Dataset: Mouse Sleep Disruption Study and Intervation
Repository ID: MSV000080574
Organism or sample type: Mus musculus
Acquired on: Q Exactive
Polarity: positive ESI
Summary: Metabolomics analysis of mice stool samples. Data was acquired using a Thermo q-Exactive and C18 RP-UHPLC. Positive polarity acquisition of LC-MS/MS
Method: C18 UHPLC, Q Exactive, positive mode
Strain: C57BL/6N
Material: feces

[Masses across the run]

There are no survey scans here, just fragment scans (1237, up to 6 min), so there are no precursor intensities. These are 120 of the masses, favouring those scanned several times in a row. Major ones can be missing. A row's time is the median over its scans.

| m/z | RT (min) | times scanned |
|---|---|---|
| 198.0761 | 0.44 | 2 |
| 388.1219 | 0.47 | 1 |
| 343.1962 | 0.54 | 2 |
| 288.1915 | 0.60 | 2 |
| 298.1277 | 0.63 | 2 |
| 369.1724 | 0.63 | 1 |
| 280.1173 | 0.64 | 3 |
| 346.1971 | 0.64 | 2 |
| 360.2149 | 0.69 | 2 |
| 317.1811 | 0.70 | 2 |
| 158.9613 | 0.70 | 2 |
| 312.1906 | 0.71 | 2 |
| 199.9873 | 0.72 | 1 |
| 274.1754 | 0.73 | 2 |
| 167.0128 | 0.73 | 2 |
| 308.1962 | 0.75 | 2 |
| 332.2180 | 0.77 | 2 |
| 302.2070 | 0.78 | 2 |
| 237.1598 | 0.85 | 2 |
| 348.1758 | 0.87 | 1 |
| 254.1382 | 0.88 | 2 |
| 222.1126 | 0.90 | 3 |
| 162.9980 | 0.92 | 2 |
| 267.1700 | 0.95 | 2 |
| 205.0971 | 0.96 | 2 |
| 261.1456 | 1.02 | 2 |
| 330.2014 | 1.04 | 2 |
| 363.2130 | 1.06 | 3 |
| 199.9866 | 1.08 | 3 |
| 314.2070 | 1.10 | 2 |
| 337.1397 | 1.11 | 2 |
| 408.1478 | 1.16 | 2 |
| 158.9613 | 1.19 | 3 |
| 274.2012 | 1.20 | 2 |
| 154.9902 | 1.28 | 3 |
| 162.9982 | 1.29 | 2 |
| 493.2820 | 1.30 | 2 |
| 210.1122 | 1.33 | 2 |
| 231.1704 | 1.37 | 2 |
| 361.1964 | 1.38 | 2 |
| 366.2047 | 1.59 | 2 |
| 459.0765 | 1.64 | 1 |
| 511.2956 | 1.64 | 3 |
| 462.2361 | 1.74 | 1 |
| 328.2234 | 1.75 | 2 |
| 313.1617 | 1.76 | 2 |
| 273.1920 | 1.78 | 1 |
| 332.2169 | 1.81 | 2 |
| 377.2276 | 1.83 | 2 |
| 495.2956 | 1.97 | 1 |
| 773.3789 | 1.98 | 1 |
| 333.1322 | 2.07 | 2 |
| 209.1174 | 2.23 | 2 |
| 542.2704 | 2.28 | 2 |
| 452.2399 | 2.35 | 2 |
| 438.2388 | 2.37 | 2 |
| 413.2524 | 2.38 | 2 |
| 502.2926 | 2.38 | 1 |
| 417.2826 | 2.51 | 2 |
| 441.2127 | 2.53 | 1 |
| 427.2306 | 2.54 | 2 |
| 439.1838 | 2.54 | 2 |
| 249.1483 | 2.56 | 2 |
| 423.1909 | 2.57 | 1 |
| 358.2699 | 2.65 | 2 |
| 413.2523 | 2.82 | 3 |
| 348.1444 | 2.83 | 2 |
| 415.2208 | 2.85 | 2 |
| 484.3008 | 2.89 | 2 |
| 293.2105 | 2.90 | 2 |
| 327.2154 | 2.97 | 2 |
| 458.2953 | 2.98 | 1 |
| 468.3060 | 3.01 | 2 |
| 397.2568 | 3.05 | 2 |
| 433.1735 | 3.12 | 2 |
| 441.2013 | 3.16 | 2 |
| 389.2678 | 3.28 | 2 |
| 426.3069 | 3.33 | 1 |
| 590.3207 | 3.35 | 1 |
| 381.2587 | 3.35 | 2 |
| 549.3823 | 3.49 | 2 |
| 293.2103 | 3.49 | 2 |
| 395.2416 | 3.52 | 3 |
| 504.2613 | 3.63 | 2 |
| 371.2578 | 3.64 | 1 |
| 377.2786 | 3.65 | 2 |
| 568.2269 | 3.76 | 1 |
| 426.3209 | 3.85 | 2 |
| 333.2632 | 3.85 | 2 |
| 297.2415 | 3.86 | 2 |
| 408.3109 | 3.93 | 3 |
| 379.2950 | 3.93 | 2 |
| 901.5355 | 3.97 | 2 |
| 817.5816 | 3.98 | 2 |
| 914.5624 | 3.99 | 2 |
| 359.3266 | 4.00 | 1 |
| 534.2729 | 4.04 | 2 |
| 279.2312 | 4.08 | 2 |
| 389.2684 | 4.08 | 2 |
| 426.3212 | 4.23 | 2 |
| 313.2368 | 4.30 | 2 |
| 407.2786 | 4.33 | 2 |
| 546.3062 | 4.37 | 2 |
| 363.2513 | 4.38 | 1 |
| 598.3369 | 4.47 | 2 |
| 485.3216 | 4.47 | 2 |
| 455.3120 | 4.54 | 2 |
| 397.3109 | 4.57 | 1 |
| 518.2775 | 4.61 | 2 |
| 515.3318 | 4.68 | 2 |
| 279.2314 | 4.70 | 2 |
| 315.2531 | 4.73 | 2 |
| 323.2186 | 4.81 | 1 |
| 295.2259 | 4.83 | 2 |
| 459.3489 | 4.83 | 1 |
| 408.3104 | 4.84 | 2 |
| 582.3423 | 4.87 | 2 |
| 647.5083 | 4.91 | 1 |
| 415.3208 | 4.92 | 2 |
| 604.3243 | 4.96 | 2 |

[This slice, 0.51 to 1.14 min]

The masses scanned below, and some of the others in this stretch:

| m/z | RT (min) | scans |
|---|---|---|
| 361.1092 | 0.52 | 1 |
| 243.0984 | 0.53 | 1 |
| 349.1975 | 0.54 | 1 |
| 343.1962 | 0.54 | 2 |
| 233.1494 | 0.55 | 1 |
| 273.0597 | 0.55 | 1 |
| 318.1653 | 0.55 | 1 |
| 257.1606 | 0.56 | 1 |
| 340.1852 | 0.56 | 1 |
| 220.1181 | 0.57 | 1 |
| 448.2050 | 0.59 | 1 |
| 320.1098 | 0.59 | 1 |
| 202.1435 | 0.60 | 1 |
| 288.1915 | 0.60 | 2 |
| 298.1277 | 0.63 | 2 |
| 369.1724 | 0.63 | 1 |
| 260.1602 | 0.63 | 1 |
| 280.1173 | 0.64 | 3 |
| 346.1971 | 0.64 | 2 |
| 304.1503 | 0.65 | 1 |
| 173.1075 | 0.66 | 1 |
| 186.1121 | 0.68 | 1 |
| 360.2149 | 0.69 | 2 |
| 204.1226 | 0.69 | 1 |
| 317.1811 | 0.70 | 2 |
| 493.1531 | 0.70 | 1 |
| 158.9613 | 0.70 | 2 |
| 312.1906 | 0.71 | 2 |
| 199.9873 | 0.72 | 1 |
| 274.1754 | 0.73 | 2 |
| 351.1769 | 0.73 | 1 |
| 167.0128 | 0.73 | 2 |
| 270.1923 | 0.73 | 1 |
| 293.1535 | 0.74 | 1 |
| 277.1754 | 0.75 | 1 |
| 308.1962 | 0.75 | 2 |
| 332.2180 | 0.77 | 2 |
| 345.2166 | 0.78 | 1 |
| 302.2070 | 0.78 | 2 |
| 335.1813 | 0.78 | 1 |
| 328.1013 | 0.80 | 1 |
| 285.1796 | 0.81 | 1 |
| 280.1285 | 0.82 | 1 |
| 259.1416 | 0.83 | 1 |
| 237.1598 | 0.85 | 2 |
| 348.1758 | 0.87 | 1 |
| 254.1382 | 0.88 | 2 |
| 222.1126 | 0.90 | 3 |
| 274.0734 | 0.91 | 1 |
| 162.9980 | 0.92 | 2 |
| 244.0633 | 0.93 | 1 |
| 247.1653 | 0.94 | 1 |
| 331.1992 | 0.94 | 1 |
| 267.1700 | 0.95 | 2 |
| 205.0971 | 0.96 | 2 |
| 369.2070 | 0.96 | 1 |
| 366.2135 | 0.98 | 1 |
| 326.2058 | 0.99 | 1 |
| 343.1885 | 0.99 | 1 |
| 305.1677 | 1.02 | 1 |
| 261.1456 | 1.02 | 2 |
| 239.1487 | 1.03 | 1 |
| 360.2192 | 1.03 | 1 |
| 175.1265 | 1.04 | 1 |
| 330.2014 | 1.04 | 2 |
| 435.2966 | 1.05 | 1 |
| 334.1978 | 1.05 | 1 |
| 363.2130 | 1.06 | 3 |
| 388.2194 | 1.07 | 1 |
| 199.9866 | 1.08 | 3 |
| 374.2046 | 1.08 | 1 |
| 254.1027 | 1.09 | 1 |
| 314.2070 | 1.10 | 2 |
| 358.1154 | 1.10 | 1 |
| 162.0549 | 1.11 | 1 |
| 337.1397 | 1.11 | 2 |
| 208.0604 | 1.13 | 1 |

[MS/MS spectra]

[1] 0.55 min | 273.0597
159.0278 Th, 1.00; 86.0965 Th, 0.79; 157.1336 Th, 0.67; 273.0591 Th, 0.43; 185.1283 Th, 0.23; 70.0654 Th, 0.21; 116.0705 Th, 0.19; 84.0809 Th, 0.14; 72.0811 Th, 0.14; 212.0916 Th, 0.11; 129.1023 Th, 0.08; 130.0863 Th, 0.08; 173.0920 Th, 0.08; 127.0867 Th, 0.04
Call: Tentative composition C10H10N4NaO4+.

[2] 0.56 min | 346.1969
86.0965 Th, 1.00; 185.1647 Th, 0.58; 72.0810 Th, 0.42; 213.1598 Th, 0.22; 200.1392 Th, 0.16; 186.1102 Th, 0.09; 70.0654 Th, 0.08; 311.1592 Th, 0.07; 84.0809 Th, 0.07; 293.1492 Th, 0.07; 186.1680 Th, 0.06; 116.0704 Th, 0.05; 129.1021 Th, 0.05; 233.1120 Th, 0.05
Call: Ion C15H28N3O6+, likely [M+H]+ of C15H27N3O6; structure open. (p = 0.95). Class: Polypeptides.
Candidates for C15H27N3O6 [M+H]+, with the chance of each:
  11% Val-Leu-Asp, CC(C)CC(NC(=O)C(N)C(C)C)C(=O)NC(CC(=O)O)C(=O)O
  5% Val-Ile-Asp, CCC(C)C(NC(=O)C(N)C(C)C)C(=O)NC(CC(=O)O)C(=O)O
  3% Leu-Val-Asp, CC(C)CC(N)C(=O)NC(C(=O)NC(CC(=O)O)C(=O)O)C(C)C
  81% none of these
Peaks:
  70.0654: C4H8N+
  72.0810: C4H10N+
  84.0809: C5H10N+
  86.0965: C5H12N+
  116.0704: C5H10NO2+
  129.1021: C6H13N2O+
  185.1647: C10H21N2O+
  200.1392: C9H18N3O2+
  213.1598: C11H21N2O2+
  233.1120: C9H17N2O5+
  293.1492: C15H21N2O4+ (2 H2O + NH3 lost)
  311.1592: C15H23N2O5+ (H2O + NH3 lost)

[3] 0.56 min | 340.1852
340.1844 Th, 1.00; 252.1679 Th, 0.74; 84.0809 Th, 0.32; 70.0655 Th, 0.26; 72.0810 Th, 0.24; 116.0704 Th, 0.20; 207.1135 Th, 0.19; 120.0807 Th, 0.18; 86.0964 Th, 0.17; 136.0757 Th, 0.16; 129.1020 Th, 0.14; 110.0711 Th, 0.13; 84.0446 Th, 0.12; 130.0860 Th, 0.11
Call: Tentative composition C14H27N3NaO5+. Another ion of the same compound would help confirm this. (p = 0.66).
Peaks:
  70.0655: C4H8N+
  72.0810: C4H10N+
  84.0446: C4H6NO+
  84.0809: C5H10N+
  86.0964: C5H12N+
  110.0711: C5H8N3+
  116.0704: C5H10NO2+
  120.0807: C8H10N+
  129.1020: C6H13N2O+
  130.0860: C6H12NO2+
  136.0757: C8H10NO+
  207.1135: C11H15N2O2+
  252.1679: C11H23N3NaO2+ (C3H4O3 lost)
  340.1844: C14H27N3NaO5+ precursor

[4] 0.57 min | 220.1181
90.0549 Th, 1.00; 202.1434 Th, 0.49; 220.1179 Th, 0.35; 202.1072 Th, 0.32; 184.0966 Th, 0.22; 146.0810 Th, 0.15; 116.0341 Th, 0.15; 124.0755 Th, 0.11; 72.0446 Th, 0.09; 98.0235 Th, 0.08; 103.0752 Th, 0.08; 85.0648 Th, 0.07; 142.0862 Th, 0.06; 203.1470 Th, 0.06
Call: [M+H]+ of C9H17NO5, probably pantothenic acid, CC(C)(CO)C(O)C(=O)NCCC(=O)O. (p = 0.85).
Candidates for C9H17NO5 [M+H]+, with the chance of each:
  85% pantothenic acid, CC(C)(CO)C(O)C(=O)NCCC(=O)O
  15% none of these
Peaks:
  72.0446: C3H6NO+
  85.0648: C5H9O+
  90.0549: C3H8NO2+
  98.0235: C4H4NO2+
  103.0752: C5H11O2+
  116.0341: C4H6NO3+
  124.0755: C7H10NO+
  142.0862: C7H12NO2+ (C2H6O3 lost)
  146.0810: C6H12NO3+ (C3H6O2 lost)
  184.0966: C9H14NO3+ (2 H2O lost)
  202.1072: C9H16NO4+ (H2O lost)
  220.1179: C9H18NO5+ precursor

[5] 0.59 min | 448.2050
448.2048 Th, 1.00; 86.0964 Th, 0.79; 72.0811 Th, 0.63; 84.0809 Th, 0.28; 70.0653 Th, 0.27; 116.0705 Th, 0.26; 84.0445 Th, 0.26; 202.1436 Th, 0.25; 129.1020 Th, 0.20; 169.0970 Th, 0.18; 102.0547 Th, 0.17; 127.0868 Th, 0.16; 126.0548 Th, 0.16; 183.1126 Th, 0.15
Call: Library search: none. Formula: undetermined. Fragments with one fitting formula: 127.0868 C6H11N2O+, 116.0705 C5H10NO2+, 102.0547 C4H8NO2+, 86.0964 C5H12N+, 84.0809 C5H10N+, 84.0445 C4H6NO+, 72.0811 C4H10N+, 70.0653 C4H8N+.

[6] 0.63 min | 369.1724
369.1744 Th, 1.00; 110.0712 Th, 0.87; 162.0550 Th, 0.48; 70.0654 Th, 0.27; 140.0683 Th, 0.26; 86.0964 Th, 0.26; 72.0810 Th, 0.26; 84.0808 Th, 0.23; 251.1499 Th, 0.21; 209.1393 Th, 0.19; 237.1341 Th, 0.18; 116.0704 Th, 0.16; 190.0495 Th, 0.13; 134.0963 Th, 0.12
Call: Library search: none. Formula: undetermined. Fragments with one fitting formula: 134.0963 C9H12N+, 116.0704 C5H10NO2+, 86.0964 C5H12N+, 84.0808 C5H10N+, 72.0810 C4H10N+, 70.0654 C4H8N+.

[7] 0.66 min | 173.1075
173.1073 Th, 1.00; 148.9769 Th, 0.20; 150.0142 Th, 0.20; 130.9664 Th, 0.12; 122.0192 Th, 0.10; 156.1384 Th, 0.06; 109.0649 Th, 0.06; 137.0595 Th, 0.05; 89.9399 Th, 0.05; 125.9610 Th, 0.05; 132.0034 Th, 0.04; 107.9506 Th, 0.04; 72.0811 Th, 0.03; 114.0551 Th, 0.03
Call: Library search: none. Formula: undetermined.

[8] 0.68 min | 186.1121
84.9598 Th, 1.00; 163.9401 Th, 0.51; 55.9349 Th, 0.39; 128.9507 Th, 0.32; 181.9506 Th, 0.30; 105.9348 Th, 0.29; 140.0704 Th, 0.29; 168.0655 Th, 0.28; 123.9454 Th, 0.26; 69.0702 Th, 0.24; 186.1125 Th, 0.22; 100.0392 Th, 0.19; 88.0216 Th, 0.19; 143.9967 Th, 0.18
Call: Tentative composition C9H16NO3+. Some main peaks are unassigned, so the spectrum may be mixed.

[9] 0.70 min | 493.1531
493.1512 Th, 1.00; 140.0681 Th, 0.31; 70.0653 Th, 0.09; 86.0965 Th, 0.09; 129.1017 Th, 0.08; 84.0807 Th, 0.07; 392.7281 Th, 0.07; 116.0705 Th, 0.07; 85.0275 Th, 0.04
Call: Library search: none. Formula: undetermined. Fragments with one fitting formula: 116.0705 C5H10NO2+, 86.0965 C5H12N+, 85.0275 C4H5O2+, 84.0807 C5H10N+, 70.0653 C4H8N+.

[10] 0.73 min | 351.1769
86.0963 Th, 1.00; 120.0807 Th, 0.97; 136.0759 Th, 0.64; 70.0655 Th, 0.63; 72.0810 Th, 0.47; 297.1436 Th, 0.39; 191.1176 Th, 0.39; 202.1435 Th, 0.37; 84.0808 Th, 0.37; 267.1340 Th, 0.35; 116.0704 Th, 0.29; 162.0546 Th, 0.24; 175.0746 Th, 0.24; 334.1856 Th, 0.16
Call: Tentative composition C14H27N2O8+. (p = 0.57).
Peaks:
  70.0655: C4H8N+
  72.0810: C4H10N+
  84.0808: C5H10N+
  86.0963: C5H12N+
  116.0704: C5H10NO2+
  120.0807: C8H10N+
  136.0759: C8H10NO+
  162.0546: C9H8NO2+
  175.0746: C11H11O2+
  191.1176: C11H15N2O+
  202.1435: C10H20NO3+
  267.1340: C13H19N2O4+
  297.1436: C14H21N2O5+ (3 H2O lost)

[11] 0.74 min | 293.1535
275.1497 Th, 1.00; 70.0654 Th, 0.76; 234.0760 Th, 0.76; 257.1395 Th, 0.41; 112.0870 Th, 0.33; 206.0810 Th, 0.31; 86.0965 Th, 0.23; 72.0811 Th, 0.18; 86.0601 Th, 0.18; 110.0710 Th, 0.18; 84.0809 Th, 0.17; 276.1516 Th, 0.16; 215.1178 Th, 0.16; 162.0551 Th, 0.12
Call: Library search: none. Formula: undetermined. Fragments with one fitting formula: 110.0710 C5H8N3+, 86.0965 C5H12N+, 86.0601 C4H8NO+, 84.0809 C5H10N+, 72.0811 C4H10N+, 70.0654 C4H8N+.

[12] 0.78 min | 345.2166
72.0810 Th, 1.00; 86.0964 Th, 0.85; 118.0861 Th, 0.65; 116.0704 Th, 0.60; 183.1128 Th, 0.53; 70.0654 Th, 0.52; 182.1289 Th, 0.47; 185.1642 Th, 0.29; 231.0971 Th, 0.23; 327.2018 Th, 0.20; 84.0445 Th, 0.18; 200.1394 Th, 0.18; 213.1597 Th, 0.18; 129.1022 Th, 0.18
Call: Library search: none. Tentative formulas, best first: C20H29N2O3+, score 0.29. Fragments with one fitting formula: 118.0861 C5H12NO2+, 116.0704 C5H10NO2+, 86.0964 C5H12N+, 84.0445 C4H6NO+, 72.0810 C4H10N+, 70.0654 C4H8N+.

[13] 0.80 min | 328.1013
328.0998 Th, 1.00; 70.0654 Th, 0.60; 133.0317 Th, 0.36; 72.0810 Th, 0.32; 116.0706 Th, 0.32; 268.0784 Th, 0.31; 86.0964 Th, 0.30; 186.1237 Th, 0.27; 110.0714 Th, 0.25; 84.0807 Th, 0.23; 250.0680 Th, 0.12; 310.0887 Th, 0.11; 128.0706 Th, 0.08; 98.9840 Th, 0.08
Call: Ion C12H19NNaO8+, likely [M+Na]+ of C12H19NO8; structure open. (p = 0.73).
Peaks:
  70.0654: C4H8N+
  72.0810: C4H10N+
  84.0807: C5H10N+
  86.0964: C5H12N+
  116.0706: C5H10NO2+
  128.0706: C6H10NO2+
  250.0680: C10H13NNaO5+ (C2H6O3 lost)
  268.0784: C10H15NNaO6+ (C2H4O2 lost)
  310.0887: C12H17NNaO7+ (H2O lost)
  328.0998: C12H19NNaO8+ precursor

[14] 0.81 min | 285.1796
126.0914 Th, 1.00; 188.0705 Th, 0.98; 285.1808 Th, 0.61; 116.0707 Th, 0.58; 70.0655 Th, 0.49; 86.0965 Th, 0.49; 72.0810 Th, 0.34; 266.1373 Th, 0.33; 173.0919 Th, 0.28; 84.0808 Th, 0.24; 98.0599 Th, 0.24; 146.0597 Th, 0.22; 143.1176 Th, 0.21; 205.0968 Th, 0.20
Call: Ion C14H25N2O4+, likely [M+H]+ of C14H24N2O4; structure open. (p = 0.90).
Peaks:
  70.0655: C4H8N+
  72.0810: C4H10N+
  84.0808: C5H10N+
  86.0965: C5H12N+
  98.0599: C5H8NO+
  116.0707: C5H10NO2+
  126.0914: C7H12NO+
  143.1176: C7H15N2O+
  146.0597: C9H8NO+
  173.0919: C7H13N2O3+
  205.0968: C11H13N2O2+
  285.1808: C14H25N2O4+ precursor

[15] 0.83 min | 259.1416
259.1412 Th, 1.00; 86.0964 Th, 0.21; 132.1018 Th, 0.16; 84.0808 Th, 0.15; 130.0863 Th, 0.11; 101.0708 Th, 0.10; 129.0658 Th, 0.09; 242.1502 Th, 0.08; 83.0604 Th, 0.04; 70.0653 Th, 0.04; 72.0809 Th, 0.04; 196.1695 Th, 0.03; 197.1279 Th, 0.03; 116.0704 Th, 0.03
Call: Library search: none. Formula: undetermined. Fragments with one fitting formula: 129.0658 C5H9N2O2+, 116.0704 C5H10NO2+, 101.0708 C4H9N2O+, 86.0964 C5H12N+, 84.0808 C5H10N+, 83.0604 C4H7N2+, 72.0809 C4H10N+, 70.0653 C4H8N+.

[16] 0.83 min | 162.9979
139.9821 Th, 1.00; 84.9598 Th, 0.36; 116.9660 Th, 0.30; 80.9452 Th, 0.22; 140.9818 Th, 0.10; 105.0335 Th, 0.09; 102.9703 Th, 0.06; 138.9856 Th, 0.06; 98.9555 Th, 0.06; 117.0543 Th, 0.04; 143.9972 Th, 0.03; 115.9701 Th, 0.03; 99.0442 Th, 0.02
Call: Likely inorganic or metal-containing ion. A better scan would help confirm this. (p = 0.78)

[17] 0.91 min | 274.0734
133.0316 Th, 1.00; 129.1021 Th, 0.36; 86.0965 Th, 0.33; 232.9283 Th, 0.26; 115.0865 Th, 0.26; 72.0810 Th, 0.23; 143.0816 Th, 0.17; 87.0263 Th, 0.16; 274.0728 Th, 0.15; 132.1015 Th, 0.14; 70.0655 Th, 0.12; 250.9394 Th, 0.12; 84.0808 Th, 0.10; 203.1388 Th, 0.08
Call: Tentative composition C11H16NO5S+. A better scan would help confirm this. (p = 0.74).
Candidates for C11H15NO5S [M+H]+, with the chance of each:
  12% O=C(CCc1cccc(O)c1)NCCS(=O)(=O)O (in silico)
  88% none of these
Peaks:
  70.0655: C4H8N+
  72.0810: C4H10N+
  84.0808: C5H10N+
  86.0965: C5H12N+
  87.0263: C4H7S+
  133.0316: C5H9O2S+
  274.0728: C11H16NO5S+ precursor

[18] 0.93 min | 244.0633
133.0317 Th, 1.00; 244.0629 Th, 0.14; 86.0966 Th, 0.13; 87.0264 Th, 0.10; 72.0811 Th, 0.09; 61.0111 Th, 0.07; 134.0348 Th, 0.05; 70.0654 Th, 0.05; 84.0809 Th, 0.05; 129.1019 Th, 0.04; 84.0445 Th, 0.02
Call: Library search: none. Tentative formulas, best first: C10H14NO4S+, score 0.85. If right, neutral C10H13NO4S, [M+H]+. If C10H14NO4S+: peaks explained: 133.0317 C5H9O2S+, 87.0264 C4H7S+, 84.0809 C5H10N+, 72.0811 C4H10N+, 70.0654 C4H8N+, 61.0111 C2H5S+.

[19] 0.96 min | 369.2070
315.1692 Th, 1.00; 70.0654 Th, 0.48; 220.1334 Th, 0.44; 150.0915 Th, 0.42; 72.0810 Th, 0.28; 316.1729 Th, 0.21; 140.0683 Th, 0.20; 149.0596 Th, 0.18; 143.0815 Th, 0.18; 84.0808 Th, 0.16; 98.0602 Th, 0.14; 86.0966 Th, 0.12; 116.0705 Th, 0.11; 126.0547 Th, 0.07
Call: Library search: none. Formula: undetermined. Fragments with one fitting formula: 150.0915 C9H12NO+, 143.0815 C6H11N2O2+, 116.0705 C5H10NO2+, 98.0602 C5H8NO+, 86.0966 C5H12N+, 84.0808 C5H10N+, 72.0810 C4H10N+, 70.0654 C4H8N+.

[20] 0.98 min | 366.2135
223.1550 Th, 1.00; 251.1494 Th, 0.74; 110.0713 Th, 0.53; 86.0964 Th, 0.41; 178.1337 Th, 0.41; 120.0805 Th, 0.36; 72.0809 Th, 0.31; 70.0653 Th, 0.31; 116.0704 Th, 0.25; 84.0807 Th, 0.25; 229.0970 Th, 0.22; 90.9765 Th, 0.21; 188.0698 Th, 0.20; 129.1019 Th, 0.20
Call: Tentatively CC(C)CC(N)C(=O)NC(Cc1cnc[nH]1)C(=O)N1CCCC1C(=O)O or a related isomer (C17H27N5O4, [M+H]+). (p = 0.52).
Candidates for C17H27N5O4 [M+H]+, with the chance of each:
  4% CC(C)CC(N)C(=O)NC(Cc1cnc[nH]1)C(=O)N1CCCC1C(=O)O
  4% CC(C)CC(NC(=O)C(N)Cc1cnc[nH]1)C(=O)N1CCCC1C(=O)O
  4% CCC(C)C(NC(=O)C(N)Cc1cnc[nH]1)C(=O)N1CCCC1C(=O)O
  88% none of these
Peaks:
  70.0653: C4H8N+
  72.0809: C4H10N+
  84.0807: C5H10N+
  86.0964: C5H12N+
  110.0713: C5H8N3+
  116.0704: C5H10NO2+
  120.0805: C8H10N+
  129.1019: C6H13N2O+
  178.1337: C10H16N3+
  188.0698: C11H10NO2+
  223.1550: C11H19N4O+
  251.1494: C12H19N4O2+

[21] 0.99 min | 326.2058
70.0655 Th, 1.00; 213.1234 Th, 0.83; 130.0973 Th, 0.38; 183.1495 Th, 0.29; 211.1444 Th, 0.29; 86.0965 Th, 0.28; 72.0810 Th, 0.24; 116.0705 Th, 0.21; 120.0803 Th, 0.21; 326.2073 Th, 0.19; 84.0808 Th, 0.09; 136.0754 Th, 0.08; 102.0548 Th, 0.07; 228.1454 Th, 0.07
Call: Tentatively Ile-Pro-Pro, CCC(C)C(N)C(=O)N1CCCC1C(=O)N1CCCC1C(=O)O or a related isomer (C16H27N3O4, [M+H]+). (p = 0.55). Class: Polypeptides.
Peaks:
  70.0655: C4H8N+
  72.0810: C4H10N+
  84.0808: C5H10N+
  86.0965: C5H12N+
  102.0548: C4H8NO2+
  116.0705: C5H10NO2+
  120.0803: C8H10N+
  130.0973: C5H12N3O+
  136.0754: C8H10NO+
  183.1495: C10H19N2O+
  211.1444: C11H19N2O2+
  213.1234: C10H17N2O3+
  326.2073: C16H28N3O4+ precursor

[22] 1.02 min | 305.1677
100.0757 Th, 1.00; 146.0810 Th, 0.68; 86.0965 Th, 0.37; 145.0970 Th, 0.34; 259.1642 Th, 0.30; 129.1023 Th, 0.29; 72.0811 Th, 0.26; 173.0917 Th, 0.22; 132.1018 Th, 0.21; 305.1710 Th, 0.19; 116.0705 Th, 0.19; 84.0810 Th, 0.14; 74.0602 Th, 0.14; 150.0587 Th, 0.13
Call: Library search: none. Formula: undetermined. Fragments with one fitting formula: 86.0965 C5H12N+, 84.0810 C5H10N+, 74.0602 C3H8NO+, 72.0811 C4H10N+.

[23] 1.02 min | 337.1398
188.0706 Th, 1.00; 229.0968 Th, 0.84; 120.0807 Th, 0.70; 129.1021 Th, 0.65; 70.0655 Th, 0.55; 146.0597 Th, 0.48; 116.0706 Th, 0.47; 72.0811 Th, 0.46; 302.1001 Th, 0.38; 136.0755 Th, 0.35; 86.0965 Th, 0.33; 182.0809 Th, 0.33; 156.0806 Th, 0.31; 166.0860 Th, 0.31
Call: Ion C16H21N2O6+, likely [M+H]+ of C16H20N2O6; structure open. (p = 0.72). Class: Carboxylic acids and derivatives. A better scan would help confirm this.
Peaks:
  70.0655: C4H8N+
  72.0811: C4H10N+
  86.0965: C5H12N+
  116.0706: C5H10NO2+
  120.0807: C8H10N+
  129.1021: C6H13N2O+
  136.0755: C8H10NO+
  146.0597: C9H8NO+
  156.0806: C11H10N+
  166.0860: C9H12NO2+
  182.0809: C9H12NO3+
  188.0706: C11H10NO2+
  229.0968: C13H13N2O2+

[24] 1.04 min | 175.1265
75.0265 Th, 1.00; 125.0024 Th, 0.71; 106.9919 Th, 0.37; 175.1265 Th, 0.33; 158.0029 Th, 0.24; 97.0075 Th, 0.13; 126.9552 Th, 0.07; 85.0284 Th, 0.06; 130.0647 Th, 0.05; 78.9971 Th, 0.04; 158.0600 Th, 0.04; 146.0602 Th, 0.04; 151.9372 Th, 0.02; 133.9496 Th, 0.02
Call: Ion C8H19N2S+, likely [M+H]+ of C8H18N2S; structure open. Some main peaks are unassigned, so the spectrum may be mixed.

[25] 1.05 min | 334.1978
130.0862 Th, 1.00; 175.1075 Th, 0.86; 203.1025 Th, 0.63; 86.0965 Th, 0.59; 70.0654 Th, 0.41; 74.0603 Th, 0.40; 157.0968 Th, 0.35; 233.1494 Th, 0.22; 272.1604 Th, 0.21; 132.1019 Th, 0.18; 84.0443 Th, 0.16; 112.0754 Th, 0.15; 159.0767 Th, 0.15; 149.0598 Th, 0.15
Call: Tentatively Thr-Thr-Leu, CC(C)CC(NC(=O)C(NC(=O)C(N)C(C)O)C(C)O)C(=O)O or a related isomer (C14H27N3O6, [M+H]+). (p = 0.51). Class: Polypeptides.
Candidates for C14H27N3O6 [M+H]+, with the chance of each:
  15% Thr-Thr-Leu, CC(C)CC(NC(=O)C(NC(=O)C(N)C(C)O)C(C)O)C(=O)O
  11% Thr-Thr-Ile, CCC(C)C(NC(=O)C(NC(=O)C(N)C(C)O)C(C)O)C(=O)O
  74% none of these
Peaks:
  70.0654: C4H8N+
  74.0603: C3H8NO+
  84.0443: C4H6NO+
  86.0965: C5H12N+
  112.0754: C6H10NO+
  130.0862: C6H12NO2+
  132.1019: C6H14NO2+
  149.0598: C9H9O2+
  157.0968: C7H13N2O2+
  159.0767: C6H11N2O3+
  175.1075: C7H15N2O3+
  203.1025: C8H15N2O4+
  233.1494: C10H21N2O4+
  272.1604: C12H22N3O4+ (C2H6O2 lost)

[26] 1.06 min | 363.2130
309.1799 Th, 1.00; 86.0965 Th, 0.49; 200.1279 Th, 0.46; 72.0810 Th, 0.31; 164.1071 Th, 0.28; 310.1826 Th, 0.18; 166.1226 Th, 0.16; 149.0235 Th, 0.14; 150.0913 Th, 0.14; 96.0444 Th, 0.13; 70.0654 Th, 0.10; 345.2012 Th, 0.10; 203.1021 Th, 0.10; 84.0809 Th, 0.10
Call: Ion C16H31N2O7+, likely [M+H]+ of C16H30N2O7; structure open. (p = 0.75).
Peaks:
  70.0654: C4H8N+
  72.0810: C4H10N+
  84.0809: C5H10N+
  86.0965: C5H12N+
  96.0444: C5H6NO+
  149.0235: C8H5O3+
  150.0913: C9H12NO+
  164.1071: C10H14NO+
  166.1226: C10H16NO+
  200.1279: C10H18NO3+
  203.1021: C8H15N2O4+
  309.1799: C16H25N2O4+ (3 H2O lost)
  345.2012: C16H29N2O6+ (H2O lost)

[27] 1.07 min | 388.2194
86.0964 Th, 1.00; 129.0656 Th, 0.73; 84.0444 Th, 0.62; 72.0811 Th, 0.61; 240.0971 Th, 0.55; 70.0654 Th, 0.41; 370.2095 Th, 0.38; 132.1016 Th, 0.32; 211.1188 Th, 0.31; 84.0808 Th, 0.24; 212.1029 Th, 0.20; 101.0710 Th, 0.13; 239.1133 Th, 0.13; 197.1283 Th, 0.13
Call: Tentatively Gln-Gln-Leu, CC(C)CC(NC(=O)C(CCC(N)=O)NC(=O)C(N)CCC(N)=O)C(=O)O or a related isomer (C16H29N5O6, [M+H]+). (p = 0.51). Class: Polypeptides.
Candidates for C16H29N5O6 [M+H]+, with the chance of each:
  43% Gln-Gln-Leu, CC(C)CC(NC(=O)C(CCC(N)=O)NC(=O)C(N)CCC(N)=O)C(=O)O
  10% Gln-Gln-Ile, CCC(C)C(NC(=O)C(CCC(N)=O)NC(=O)C(N)CCC(N)=O)C(=O)O
  47% none of these
Peaks:
  70.0654: C4H8N+
  72.0811: C4H10N+
  84.0444: C4H6NO+
  84.0808: C5H10N+
  86.0964: C5H12N+
  101.0710: C4H9N2O+
  129.0656: C5H9N2O2+
  132.1016: C6H14NO2+
  197.1283: C10H17N2O2+
  212.1029: C9H14N3O3+
  239.1133: C10H15N4O3+
  240.0971: C10H14N3O4+
  370.2095: C16H28N5O5+ (H2O lost)

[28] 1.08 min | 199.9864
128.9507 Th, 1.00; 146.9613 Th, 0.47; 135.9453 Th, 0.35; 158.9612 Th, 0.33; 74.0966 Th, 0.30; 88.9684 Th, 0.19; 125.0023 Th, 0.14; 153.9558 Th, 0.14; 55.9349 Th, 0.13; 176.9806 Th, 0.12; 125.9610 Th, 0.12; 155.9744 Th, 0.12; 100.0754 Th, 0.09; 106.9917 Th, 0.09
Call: Likely inorganic or metal-containing ion. (p = 0.80)

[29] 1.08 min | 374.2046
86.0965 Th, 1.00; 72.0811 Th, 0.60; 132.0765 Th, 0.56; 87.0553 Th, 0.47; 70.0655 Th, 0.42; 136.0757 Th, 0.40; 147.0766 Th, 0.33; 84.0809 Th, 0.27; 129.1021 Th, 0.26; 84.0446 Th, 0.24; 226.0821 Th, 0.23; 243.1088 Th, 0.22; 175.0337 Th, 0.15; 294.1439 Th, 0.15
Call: Tentatively Leu-Asn-Gln, CC(C)CC(N)C(=O)NC(CC(N)=O)C(=O)NC(CCC(N)=O)C(=O)O or a related isomer (C15H27N5O6, [M+H]+). (p = 0.51). Class: Polypeptides.
Peaks:
  70.0655: C4H8N+
  72.0811: C4H10N+
  84.0446: C4H6NO+
  84.0809: C5H10N+
  86.0965: C5H12N+
  87.0553: C3H7N2O+
  129.1021: C6H13N2O+
  132.0765: C4H10N3O2+
  136.0757: C8H10NO+
  147.0766: C5H11N2O3+
  226.0821: C9H12N3O4+
  243.1088: C9H15N4O4+
  294.1439: C14H20N3O4+

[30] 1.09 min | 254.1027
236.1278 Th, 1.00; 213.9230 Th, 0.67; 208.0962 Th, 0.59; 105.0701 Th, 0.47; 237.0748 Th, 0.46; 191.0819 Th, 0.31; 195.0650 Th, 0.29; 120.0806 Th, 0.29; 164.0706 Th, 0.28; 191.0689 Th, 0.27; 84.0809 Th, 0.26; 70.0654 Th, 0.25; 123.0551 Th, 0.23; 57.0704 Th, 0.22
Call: Tentative composition C12H16NO5+. (p = 0.53).
Peaks:
  57.0704: C4H9+
  70.0654: C4H8N+
  84.0809: C5H10N+
  105.0701: C8H9+
  120.0806: C8H10N+
  164.0706: C9H10NO2+ (C3H6O3 lost)
  195.0650: C10H11O4+ (C2H5NO lost)
  208.0962: C11H14NO3+ (CH2O2 lost)
  237.0748: C12H13O5+ (NH3 lost)

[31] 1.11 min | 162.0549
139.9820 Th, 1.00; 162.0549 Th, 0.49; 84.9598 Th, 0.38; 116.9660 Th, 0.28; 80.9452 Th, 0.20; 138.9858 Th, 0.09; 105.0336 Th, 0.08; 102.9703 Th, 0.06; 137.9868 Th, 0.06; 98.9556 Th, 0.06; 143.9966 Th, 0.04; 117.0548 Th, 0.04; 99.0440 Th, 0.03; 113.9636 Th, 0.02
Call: Probably not a sample metabolite as such: magnesium adduct ion, MgC3H12N3OS+. (p = 0.56)

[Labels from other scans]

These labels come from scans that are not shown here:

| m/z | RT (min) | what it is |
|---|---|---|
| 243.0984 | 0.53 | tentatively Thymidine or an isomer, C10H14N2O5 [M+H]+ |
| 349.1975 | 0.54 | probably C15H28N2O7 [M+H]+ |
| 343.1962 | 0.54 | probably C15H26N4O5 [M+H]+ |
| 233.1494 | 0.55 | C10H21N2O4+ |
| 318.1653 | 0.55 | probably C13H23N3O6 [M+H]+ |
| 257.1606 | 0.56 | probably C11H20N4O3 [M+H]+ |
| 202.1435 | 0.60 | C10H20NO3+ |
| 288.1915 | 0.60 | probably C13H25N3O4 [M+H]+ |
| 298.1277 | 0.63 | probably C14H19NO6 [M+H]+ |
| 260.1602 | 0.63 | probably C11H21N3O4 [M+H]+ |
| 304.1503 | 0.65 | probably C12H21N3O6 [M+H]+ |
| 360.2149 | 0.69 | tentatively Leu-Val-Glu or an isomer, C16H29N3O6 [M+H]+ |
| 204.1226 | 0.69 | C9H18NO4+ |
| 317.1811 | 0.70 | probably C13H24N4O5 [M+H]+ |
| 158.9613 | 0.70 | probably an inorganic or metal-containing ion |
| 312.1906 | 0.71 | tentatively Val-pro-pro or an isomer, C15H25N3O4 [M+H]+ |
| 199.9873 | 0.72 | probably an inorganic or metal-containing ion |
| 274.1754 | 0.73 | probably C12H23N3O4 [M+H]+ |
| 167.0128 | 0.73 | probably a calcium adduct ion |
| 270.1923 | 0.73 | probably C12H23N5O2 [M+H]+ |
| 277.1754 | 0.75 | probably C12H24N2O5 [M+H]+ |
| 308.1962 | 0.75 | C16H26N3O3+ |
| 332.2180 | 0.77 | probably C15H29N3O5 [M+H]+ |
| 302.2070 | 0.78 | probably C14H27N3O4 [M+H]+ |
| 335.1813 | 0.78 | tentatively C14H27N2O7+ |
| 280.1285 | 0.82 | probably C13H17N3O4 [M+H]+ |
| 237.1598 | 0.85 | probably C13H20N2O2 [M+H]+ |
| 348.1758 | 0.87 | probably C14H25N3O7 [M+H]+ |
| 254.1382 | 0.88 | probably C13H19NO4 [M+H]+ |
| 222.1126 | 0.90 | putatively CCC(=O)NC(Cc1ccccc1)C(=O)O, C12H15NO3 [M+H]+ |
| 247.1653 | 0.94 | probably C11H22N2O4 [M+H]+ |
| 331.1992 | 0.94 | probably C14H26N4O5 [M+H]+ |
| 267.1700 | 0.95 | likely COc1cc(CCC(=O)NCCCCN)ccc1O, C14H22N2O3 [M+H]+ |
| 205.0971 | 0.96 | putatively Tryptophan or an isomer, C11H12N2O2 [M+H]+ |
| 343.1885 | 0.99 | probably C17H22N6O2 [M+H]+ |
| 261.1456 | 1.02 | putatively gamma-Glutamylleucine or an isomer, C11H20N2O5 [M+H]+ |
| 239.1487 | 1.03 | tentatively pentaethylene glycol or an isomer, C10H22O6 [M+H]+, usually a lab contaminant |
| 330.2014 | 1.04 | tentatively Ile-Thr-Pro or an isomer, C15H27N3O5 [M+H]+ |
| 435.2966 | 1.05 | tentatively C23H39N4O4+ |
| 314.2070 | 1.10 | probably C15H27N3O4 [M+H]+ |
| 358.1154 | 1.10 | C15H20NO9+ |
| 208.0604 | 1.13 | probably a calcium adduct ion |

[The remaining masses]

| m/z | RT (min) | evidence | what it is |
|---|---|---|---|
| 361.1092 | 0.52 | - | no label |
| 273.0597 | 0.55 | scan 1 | tentatively C10H10N4NaO4+ |
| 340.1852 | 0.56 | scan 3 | tentatively C14H27N3NaO5+ |
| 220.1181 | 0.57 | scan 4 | likely pantothenic acid, C9H17NO5 [M+H]+ |
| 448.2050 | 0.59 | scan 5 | no label |
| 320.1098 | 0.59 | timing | probably [M+Na]+ of the molecule that gives 298.1277 (C14H19NO6) |
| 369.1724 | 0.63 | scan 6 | no label |
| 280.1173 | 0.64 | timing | probably [M+H-H2O]+ of the molecule that gives 298.1277 (C14H19NO6) |
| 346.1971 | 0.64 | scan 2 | probably C15H27N3O6 [M+H]+ |
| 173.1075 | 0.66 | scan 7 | no label |
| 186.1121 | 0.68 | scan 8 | tentatively C9H16NO3+ (the spectrum may be mixed) |
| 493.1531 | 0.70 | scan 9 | no label |
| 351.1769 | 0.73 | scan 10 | tentatively C14H27N2O8+ |
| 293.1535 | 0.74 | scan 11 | no label |
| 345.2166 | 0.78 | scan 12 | no label |
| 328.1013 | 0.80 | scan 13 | probably C12H19NO8 [M+Na]+ |
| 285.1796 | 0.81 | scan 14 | probably C14H24N2O4 [M+H]+ |
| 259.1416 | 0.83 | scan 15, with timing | probably [M+Na]+ of the molecule that gives 237.1598 (C13H20N2O2) |
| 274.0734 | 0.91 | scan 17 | tentatively C11H16NO5S+ |
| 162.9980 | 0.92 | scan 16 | probably an inorganic or metal-containing ion |
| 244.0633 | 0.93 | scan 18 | no label |
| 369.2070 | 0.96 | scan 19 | no label |
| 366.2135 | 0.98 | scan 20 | tentatively CC(C)CC(N)C(=O)NC(Cc1cnc[nH]1)C(=O)N1CCCC1C(=O)O or an isomer, C17H27N5O4 [M+H]+ |
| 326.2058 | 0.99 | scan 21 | tentatively Ile-Pro-Pro or an isomer, C16H27N3O4 [M+H]+ |
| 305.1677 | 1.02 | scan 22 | no label |
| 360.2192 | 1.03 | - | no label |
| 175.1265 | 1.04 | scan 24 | probably C8H18N2S [M+H]+ (the spectrum may be mixed) |
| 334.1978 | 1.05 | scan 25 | tentatively Thr-Thr-Leu or an isomer, C14H27N3O6 [M+H]+ |
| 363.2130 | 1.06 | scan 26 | probably C16H30N2O7 [M+H]+ |
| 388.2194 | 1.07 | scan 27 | tentatively Gln-Gln-Leu or an isomer, C16H29N5O6 [M+H]+ |
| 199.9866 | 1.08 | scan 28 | probably an inorganic or metal-containing ion |
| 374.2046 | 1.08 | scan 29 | tentatively Leu-Asn-Gln or an isomer, C15H27N5O6 [M+H]+ |
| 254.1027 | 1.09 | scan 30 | tentatively C12H16NO5+ |
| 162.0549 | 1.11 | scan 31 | probably a magnesium adduct ion |
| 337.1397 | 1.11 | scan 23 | probably C16H20N2O6 [M+H]+ |

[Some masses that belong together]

- At 0.63 min, 3 masses probably come from one molecule, C14H19NO6: 298.1277 [M+H]+, 320.1098 [M+Na]+ and 280.1173 [M+H-H2O]+.
- At 0.85 min, 2 masses probably come from one molecule, C13H20N2O2: 237.1598 [M+H]+ and 259.1416 [M+Na]+.